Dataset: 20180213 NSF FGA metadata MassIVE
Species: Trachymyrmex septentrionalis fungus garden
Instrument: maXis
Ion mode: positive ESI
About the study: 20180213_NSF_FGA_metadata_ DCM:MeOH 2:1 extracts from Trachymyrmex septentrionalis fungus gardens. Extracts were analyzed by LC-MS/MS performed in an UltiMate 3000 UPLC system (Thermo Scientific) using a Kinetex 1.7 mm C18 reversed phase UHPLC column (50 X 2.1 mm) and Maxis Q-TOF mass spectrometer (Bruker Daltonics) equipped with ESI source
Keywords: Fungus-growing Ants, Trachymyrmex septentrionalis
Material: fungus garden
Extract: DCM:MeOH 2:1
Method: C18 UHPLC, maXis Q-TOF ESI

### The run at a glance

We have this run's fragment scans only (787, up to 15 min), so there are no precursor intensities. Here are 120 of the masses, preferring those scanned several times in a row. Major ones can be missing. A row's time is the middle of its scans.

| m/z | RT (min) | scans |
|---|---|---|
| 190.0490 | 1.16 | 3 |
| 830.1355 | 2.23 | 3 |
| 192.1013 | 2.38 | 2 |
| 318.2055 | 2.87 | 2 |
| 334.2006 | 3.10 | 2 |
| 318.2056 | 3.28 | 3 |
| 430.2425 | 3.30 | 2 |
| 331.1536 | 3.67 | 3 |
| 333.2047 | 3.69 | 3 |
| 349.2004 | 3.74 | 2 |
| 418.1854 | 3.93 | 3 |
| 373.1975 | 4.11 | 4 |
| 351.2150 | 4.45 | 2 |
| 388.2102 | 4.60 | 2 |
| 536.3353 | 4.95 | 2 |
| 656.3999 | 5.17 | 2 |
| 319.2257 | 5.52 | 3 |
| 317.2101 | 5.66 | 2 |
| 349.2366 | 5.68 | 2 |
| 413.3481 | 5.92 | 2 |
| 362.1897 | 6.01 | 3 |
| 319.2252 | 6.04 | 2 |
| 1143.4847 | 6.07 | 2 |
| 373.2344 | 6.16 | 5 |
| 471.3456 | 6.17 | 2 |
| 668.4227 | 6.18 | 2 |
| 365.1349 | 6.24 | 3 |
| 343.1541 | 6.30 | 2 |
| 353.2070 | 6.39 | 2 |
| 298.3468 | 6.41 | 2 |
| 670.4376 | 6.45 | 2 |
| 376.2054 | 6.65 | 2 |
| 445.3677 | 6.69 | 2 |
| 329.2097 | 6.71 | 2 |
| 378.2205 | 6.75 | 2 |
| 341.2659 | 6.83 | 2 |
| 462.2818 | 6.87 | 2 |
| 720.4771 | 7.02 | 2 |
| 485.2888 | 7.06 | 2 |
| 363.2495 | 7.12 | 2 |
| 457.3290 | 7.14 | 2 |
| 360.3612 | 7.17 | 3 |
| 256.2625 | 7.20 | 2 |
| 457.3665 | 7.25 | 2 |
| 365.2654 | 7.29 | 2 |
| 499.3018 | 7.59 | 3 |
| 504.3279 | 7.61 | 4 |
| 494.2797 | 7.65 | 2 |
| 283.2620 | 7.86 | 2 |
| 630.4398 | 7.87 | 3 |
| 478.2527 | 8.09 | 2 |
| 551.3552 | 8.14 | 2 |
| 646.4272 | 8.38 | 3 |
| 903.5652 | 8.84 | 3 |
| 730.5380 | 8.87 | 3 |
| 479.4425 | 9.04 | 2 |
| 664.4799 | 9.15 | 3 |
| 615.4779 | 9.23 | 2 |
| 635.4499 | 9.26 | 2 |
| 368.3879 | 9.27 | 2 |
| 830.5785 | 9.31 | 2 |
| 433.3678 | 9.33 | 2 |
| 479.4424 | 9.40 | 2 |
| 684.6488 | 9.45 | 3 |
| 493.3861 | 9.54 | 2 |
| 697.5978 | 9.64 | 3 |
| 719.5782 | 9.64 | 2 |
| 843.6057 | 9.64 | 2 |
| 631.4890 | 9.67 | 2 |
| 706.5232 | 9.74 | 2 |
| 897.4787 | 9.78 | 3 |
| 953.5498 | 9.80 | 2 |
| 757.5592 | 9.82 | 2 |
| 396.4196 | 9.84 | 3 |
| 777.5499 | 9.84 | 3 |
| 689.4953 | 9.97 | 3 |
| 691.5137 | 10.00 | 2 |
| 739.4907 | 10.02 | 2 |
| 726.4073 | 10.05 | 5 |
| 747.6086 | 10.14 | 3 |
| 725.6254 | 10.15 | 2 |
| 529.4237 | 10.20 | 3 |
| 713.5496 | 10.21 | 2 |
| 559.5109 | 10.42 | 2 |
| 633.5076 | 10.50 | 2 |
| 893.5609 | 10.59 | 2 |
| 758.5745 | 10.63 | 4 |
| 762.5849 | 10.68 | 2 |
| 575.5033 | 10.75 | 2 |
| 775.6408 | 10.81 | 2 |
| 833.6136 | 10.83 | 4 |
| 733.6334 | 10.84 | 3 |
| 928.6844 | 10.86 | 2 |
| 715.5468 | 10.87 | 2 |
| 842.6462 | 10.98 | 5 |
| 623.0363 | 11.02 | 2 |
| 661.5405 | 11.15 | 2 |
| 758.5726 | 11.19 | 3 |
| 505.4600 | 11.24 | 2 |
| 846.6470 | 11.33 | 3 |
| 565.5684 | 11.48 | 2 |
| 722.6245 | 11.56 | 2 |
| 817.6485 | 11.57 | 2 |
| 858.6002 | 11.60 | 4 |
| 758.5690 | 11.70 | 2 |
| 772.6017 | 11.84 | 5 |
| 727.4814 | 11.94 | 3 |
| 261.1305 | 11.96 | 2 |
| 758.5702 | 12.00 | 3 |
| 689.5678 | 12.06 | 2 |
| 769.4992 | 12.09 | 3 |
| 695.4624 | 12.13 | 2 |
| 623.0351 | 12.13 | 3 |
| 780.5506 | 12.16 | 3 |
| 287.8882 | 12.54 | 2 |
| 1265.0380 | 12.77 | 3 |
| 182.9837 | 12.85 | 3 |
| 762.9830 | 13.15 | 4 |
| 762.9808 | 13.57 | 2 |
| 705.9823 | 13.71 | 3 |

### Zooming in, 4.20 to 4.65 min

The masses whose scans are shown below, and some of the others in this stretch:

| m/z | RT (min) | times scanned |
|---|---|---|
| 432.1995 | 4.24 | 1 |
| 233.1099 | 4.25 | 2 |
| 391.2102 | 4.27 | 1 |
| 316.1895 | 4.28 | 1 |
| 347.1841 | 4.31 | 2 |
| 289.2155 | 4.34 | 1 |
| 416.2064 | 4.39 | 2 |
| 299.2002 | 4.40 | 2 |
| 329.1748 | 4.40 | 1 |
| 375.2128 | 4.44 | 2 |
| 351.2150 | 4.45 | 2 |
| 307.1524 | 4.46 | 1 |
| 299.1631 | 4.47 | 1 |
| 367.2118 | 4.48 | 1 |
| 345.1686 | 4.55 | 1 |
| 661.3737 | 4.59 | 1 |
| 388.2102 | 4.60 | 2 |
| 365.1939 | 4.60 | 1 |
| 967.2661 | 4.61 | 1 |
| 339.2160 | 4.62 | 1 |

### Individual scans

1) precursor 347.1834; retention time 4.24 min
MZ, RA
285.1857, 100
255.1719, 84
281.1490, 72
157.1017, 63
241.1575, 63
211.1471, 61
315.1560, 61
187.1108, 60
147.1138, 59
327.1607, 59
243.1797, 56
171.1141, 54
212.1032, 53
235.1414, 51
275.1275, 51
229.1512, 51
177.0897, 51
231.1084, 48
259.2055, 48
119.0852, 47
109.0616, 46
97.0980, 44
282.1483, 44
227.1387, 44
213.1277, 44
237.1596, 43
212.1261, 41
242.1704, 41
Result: Ion C20H27O5+, likely [M+H]+ of C20H26O5; structure open.

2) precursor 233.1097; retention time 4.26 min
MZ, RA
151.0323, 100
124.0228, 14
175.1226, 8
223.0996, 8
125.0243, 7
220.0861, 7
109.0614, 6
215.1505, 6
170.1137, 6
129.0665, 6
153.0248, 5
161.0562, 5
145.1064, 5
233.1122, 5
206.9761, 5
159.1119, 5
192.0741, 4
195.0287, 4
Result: Tentatively N-Cyclohexyl-1,3-benzothiazol-2-amine, c1ccc2sc(NC3CCCCC3)nc2c1 (C13H16N2S, [M+H]+).
Candidates for C13H16N2S [M+H]+, with the chance of each: N-Cyclohexyl-1,3-benzothiazol-2-amine, c1ccc2sc(NC3CCCCC3)nc2c1: 0.57; other: 0.43
Peak assignments: 233.1122: C13H17N2S+ precursor; 175.1226: C11H15N2+ (C2H2S lost); 151.0323: C7H7N2S+ (C6H10 lost)

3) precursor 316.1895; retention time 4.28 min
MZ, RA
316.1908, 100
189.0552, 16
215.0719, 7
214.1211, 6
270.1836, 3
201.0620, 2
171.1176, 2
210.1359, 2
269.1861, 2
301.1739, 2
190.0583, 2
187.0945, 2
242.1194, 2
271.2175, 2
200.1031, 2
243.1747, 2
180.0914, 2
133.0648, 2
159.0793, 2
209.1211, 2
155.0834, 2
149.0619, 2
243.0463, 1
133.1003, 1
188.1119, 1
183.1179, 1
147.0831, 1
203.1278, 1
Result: Tentative composition C19H26NO3+.
Peak assignments: 316.1908: C19H26NO3+ precursor; 270.1836: C18H24NO+ (CH2O2 lost); 243.1747: C17H23O+ (C2H3NO2 lost); 214.1211: C14H16NO+; 189.0552: C11H9O3+; 183.1179: C14H15+; 171.1176: C13H15+; 159.0793: C11H11O+; 133.1003: C10H13+; 133.0648: C9H9O+

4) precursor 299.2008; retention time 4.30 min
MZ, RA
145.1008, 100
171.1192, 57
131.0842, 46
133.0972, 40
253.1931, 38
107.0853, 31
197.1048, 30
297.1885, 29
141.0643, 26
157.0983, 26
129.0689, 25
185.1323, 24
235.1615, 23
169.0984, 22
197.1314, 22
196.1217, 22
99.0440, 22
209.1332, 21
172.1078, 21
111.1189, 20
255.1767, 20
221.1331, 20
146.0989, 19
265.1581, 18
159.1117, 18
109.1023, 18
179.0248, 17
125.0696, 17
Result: Low-mass fragments fit 145.1008 C11H13+, 109.1023 C8H13+, 107.0853 C8H11+.

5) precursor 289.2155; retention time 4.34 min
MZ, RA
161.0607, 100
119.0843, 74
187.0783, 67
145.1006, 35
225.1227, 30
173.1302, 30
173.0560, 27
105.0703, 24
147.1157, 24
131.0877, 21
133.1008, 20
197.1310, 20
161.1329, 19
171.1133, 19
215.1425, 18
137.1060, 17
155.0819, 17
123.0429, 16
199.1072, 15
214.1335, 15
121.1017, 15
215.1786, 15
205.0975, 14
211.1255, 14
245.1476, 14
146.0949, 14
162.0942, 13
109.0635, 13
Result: Tentative composition C19H29O2+. Some main peaks are unassigned, so the spectrum may be mixed.

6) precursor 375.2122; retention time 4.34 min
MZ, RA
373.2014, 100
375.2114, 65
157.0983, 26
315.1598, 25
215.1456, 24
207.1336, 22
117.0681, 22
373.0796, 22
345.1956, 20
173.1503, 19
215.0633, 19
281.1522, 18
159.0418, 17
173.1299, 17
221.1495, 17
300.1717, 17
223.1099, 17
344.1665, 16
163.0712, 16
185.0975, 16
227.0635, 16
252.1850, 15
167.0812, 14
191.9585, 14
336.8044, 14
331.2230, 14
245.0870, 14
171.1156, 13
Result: Mass differences fit CO2 to 331.2230.

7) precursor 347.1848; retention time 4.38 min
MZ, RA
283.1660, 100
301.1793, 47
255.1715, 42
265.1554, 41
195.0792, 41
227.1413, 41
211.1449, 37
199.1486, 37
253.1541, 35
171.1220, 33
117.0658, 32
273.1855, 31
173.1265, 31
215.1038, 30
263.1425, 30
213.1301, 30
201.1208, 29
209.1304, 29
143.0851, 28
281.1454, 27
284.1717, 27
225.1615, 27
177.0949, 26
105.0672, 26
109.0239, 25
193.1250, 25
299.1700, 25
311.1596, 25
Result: Ion C20H27O5+, likely [M+H]+ of C20H26O5; structure open. Some main peaks are unassigned, so the spectrum may be mixed.

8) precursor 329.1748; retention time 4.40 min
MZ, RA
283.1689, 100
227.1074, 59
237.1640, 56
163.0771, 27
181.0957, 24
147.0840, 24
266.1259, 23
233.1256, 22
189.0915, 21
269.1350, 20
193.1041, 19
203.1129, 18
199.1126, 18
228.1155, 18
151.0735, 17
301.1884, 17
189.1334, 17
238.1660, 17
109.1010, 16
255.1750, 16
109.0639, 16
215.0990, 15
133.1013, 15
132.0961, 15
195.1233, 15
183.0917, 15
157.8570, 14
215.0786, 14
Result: Ion C20H25O4+, likely [M+H]+ of C20H24O4; structure open. Some main peaks are unassigned, so the spectrum may be mixed.

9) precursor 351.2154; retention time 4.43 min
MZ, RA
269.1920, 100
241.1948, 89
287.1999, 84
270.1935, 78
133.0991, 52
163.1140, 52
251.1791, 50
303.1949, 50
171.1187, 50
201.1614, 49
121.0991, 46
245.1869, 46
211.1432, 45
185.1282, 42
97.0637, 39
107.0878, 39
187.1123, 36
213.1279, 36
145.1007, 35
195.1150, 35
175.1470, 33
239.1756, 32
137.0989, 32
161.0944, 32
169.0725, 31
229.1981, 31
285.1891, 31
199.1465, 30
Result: Ion C20H31O5+, likely [M+H]+ of C20H30O5; structure open. Some main peaks are unassigned, so the spectrum may be mixed.

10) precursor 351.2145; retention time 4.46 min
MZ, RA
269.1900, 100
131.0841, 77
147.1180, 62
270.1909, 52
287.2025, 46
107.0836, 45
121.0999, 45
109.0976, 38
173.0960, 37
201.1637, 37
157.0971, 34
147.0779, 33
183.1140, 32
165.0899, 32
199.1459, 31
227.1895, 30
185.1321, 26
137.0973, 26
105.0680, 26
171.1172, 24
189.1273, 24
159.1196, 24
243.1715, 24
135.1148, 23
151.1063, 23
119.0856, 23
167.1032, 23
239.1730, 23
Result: The ion is C20H31O5+. This scan alone may not settle the call.

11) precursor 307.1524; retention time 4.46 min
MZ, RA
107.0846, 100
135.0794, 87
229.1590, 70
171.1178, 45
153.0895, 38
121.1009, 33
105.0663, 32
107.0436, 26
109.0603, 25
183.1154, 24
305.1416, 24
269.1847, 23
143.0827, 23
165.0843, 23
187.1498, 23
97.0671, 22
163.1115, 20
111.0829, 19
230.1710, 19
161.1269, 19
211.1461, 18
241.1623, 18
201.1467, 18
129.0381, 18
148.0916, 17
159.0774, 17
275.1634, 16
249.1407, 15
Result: Tentative composition C17H23O5+.

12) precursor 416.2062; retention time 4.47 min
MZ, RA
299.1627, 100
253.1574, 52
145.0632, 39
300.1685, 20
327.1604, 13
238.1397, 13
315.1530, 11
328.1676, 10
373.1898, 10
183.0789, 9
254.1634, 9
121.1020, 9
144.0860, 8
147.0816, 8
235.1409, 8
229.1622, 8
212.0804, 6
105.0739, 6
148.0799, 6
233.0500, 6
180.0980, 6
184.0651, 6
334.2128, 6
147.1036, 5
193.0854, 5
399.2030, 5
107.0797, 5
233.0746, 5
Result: Tentative composition C23H30NO6+.
Peak assignments: 299.1627: C19H23O3+; 253.1574: C18H21O+; 193.0854: C11H13O3+; 183.0789: C13H11O+; 145.0632: C10H9O+; 121.1020: C9H13+

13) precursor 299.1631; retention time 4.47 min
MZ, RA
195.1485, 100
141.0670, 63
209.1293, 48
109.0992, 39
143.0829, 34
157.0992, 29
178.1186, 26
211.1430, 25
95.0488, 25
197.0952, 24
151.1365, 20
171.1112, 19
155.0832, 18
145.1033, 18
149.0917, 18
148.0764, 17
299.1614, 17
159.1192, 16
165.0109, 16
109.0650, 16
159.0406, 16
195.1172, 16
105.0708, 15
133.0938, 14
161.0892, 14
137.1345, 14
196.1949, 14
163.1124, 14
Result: Low-mass fragments fit 163.1124 C11H15O+, 105.0708 C8H9+.

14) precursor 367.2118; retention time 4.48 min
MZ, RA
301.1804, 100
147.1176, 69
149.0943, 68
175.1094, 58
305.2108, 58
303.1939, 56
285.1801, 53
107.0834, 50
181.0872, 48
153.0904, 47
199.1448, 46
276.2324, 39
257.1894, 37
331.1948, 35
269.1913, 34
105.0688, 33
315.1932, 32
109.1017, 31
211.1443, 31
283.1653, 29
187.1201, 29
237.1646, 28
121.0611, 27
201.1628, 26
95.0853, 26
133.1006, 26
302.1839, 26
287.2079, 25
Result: Ion C20H31O6+, likely [M+H]+ of C20H30O6; structure open. Some main peaks are unassigned, so the spectrum may be mixed.

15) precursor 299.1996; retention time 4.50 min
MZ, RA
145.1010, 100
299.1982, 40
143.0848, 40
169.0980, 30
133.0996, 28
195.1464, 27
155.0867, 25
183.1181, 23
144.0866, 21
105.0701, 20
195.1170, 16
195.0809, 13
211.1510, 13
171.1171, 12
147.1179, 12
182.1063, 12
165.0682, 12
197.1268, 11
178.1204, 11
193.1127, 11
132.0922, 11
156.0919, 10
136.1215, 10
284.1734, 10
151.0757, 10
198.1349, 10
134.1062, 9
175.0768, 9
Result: The ion is C20H27O2+.
Peak assignments: 299.1982: C20H27O2+ precursor; 195.1170: C15H15+; 171.1171: C13H15+; 151.0757: C9H11O2+; 145.1010: C11H13+; 143.0848: C11H11+; 133.0996: C10H13+; 105.0701: C8H9+

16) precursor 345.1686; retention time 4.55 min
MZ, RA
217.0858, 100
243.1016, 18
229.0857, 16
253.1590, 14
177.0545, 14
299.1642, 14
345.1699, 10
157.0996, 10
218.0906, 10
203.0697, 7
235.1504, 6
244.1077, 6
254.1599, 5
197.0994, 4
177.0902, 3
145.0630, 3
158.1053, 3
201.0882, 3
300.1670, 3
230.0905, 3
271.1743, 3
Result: Ion C20H25O5+, likely [M+H]+ of C20H24O5; structure open. Class: Prenol lipids.
Candidates for C20H24O5 [M+H]+, with the chance of each: CC(C(=O)O)c1ccc2c(c1)C(=O)CC1C(C)(C(=O)O)CCCC21C (in silico): 0.19; CC1(C(=O)O)CCCC2(C)C3=C(CCC12)C(=O)C1=C(CC3)C(=O)OC1: 0.05; other: 0.76
Peak assignments: 345.1699: C20H25O5+ precursor; 299.1642: C19H23O3+ (CH2O2 lost); 253.1590: C18H21O+ (C2H4O4 lost); 243.1016: C15H15O3+; 229.0857: C14H13O3+; 217.0858: C13H13O3+; 203.0697: C12H11O3+; 177.0545: C10H9O3+; 157.0996: C12H13+

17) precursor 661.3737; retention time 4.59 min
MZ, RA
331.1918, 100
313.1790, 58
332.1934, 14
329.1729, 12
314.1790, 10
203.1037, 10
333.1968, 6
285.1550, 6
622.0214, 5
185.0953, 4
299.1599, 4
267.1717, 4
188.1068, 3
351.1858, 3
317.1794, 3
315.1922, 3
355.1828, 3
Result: The ion is C40H53O8+.
Peak assignments: 331.1918: C20H27O4+; 329.1729: C20H25O4+; 313.1790: C20H25O3+; 285.1550: C11H25O8+; 185.0953: C13H13O+

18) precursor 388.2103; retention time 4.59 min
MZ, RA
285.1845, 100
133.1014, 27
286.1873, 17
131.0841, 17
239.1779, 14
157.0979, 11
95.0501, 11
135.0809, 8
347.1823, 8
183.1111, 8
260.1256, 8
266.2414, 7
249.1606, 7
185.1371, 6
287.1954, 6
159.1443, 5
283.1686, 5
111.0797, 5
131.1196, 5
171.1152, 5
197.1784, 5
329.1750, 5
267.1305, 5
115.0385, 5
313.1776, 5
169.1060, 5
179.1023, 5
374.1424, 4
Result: Tentative composition C22H30NO5+.
Peak assignments: 347.1823: C20H27O5+ (C2H3N lost); 329.1750: C20H25O4+ (C2H5NO lost); 313.1776: C20H25O3+ (C2H5NO2 lost); 285.1845: C19H25O2+; 283.1686: C19H23O2+; 260.1256: C15H18NO3+; 239.1779: C18H23+; 171.1152: C13H15+; 135.0809: C9H11O+; 133.1014: C10H13+; 131.0841: C10H11+; 115.0385: C5H7O3+; 111.0797: C7H11O+; 95.0501: C6H7O+

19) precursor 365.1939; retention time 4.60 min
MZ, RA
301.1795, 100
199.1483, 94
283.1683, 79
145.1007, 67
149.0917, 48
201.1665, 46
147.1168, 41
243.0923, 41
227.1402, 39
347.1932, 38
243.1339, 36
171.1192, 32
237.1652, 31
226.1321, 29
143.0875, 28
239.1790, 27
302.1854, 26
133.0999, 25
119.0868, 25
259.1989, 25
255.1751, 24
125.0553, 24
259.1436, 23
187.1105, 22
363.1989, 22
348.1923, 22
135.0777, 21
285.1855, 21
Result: Ion C20H29O6+, likely [M+H]+ of C20H28O6; structure open. Some main peaks are unassigned, so the spectrum may be mixed.

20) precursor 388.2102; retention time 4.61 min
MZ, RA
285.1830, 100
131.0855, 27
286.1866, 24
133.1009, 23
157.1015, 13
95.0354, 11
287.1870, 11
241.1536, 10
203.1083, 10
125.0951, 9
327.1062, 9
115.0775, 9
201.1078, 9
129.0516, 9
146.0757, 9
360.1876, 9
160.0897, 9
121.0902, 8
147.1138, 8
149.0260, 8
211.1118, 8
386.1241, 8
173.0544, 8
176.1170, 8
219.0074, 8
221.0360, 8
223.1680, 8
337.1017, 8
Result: Tentative composition C22H30NO5+.
Peak assignments: 285.1830: C19H25O2+; 223.1680: C14H23O2+; 211.1118: C15H15O+; 157.1015: C12H13+; 133.1009: C10H13+; 131.0855: C10H11+; 125.0951: C8H13O+

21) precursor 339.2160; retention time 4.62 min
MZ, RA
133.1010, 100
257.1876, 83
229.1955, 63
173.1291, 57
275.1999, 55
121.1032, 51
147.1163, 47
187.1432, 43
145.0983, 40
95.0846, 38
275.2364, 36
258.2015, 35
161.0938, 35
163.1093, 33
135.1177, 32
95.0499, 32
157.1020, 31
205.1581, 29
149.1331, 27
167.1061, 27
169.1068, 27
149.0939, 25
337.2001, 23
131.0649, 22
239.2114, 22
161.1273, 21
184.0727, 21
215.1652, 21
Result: Ion C19H31O5+, likely [M+H]+ of C19H30O5; structure open.

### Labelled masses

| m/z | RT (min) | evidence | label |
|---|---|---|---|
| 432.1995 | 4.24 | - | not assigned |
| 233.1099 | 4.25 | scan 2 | tentatively N-Cyclohexyl-1,3-benzothiazol-2-amine, C13H16N2S [M+H]+, usually a lab contaminant |
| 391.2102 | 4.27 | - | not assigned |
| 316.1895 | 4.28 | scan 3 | tentatively C19H26NO3+ |
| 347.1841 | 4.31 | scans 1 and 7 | probably C20H26O5 [M+H]+ |
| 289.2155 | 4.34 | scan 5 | tentatively C19H29O2+ (the spectrum may be mixed) |
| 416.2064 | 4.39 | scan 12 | tentatively C23H30NO6+ |
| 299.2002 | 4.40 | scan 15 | C20H27O2+ |
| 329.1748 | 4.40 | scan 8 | probably C20H24O4 [M+H]+ (the spectrum may be mixed) |
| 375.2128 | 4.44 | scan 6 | not assigned |
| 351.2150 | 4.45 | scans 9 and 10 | probably C20H30O5 [M+H]+ (the spectrum may be mixed) |
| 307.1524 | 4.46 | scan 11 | tentatively C17H23O5+ |
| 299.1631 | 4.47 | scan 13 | not assigned |
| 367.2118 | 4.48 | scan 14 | probably C20H30O6 [M+H]+ (the spectrum may be mixed) |
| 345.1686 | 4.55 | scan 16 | probably C20H24O5 [M+H]+ |
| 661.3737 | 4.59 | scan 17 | C40H53O8+ |
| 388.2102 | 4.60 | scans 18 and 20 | tentatively C22H30NO5+ |
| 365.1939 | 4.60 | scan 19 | probably C20H28O6 [M+H]+ (the spectrum may be mixed) |
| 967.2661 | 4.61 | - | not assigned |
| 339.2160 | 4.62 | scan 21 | probably C19H30O5 [M+H]+ |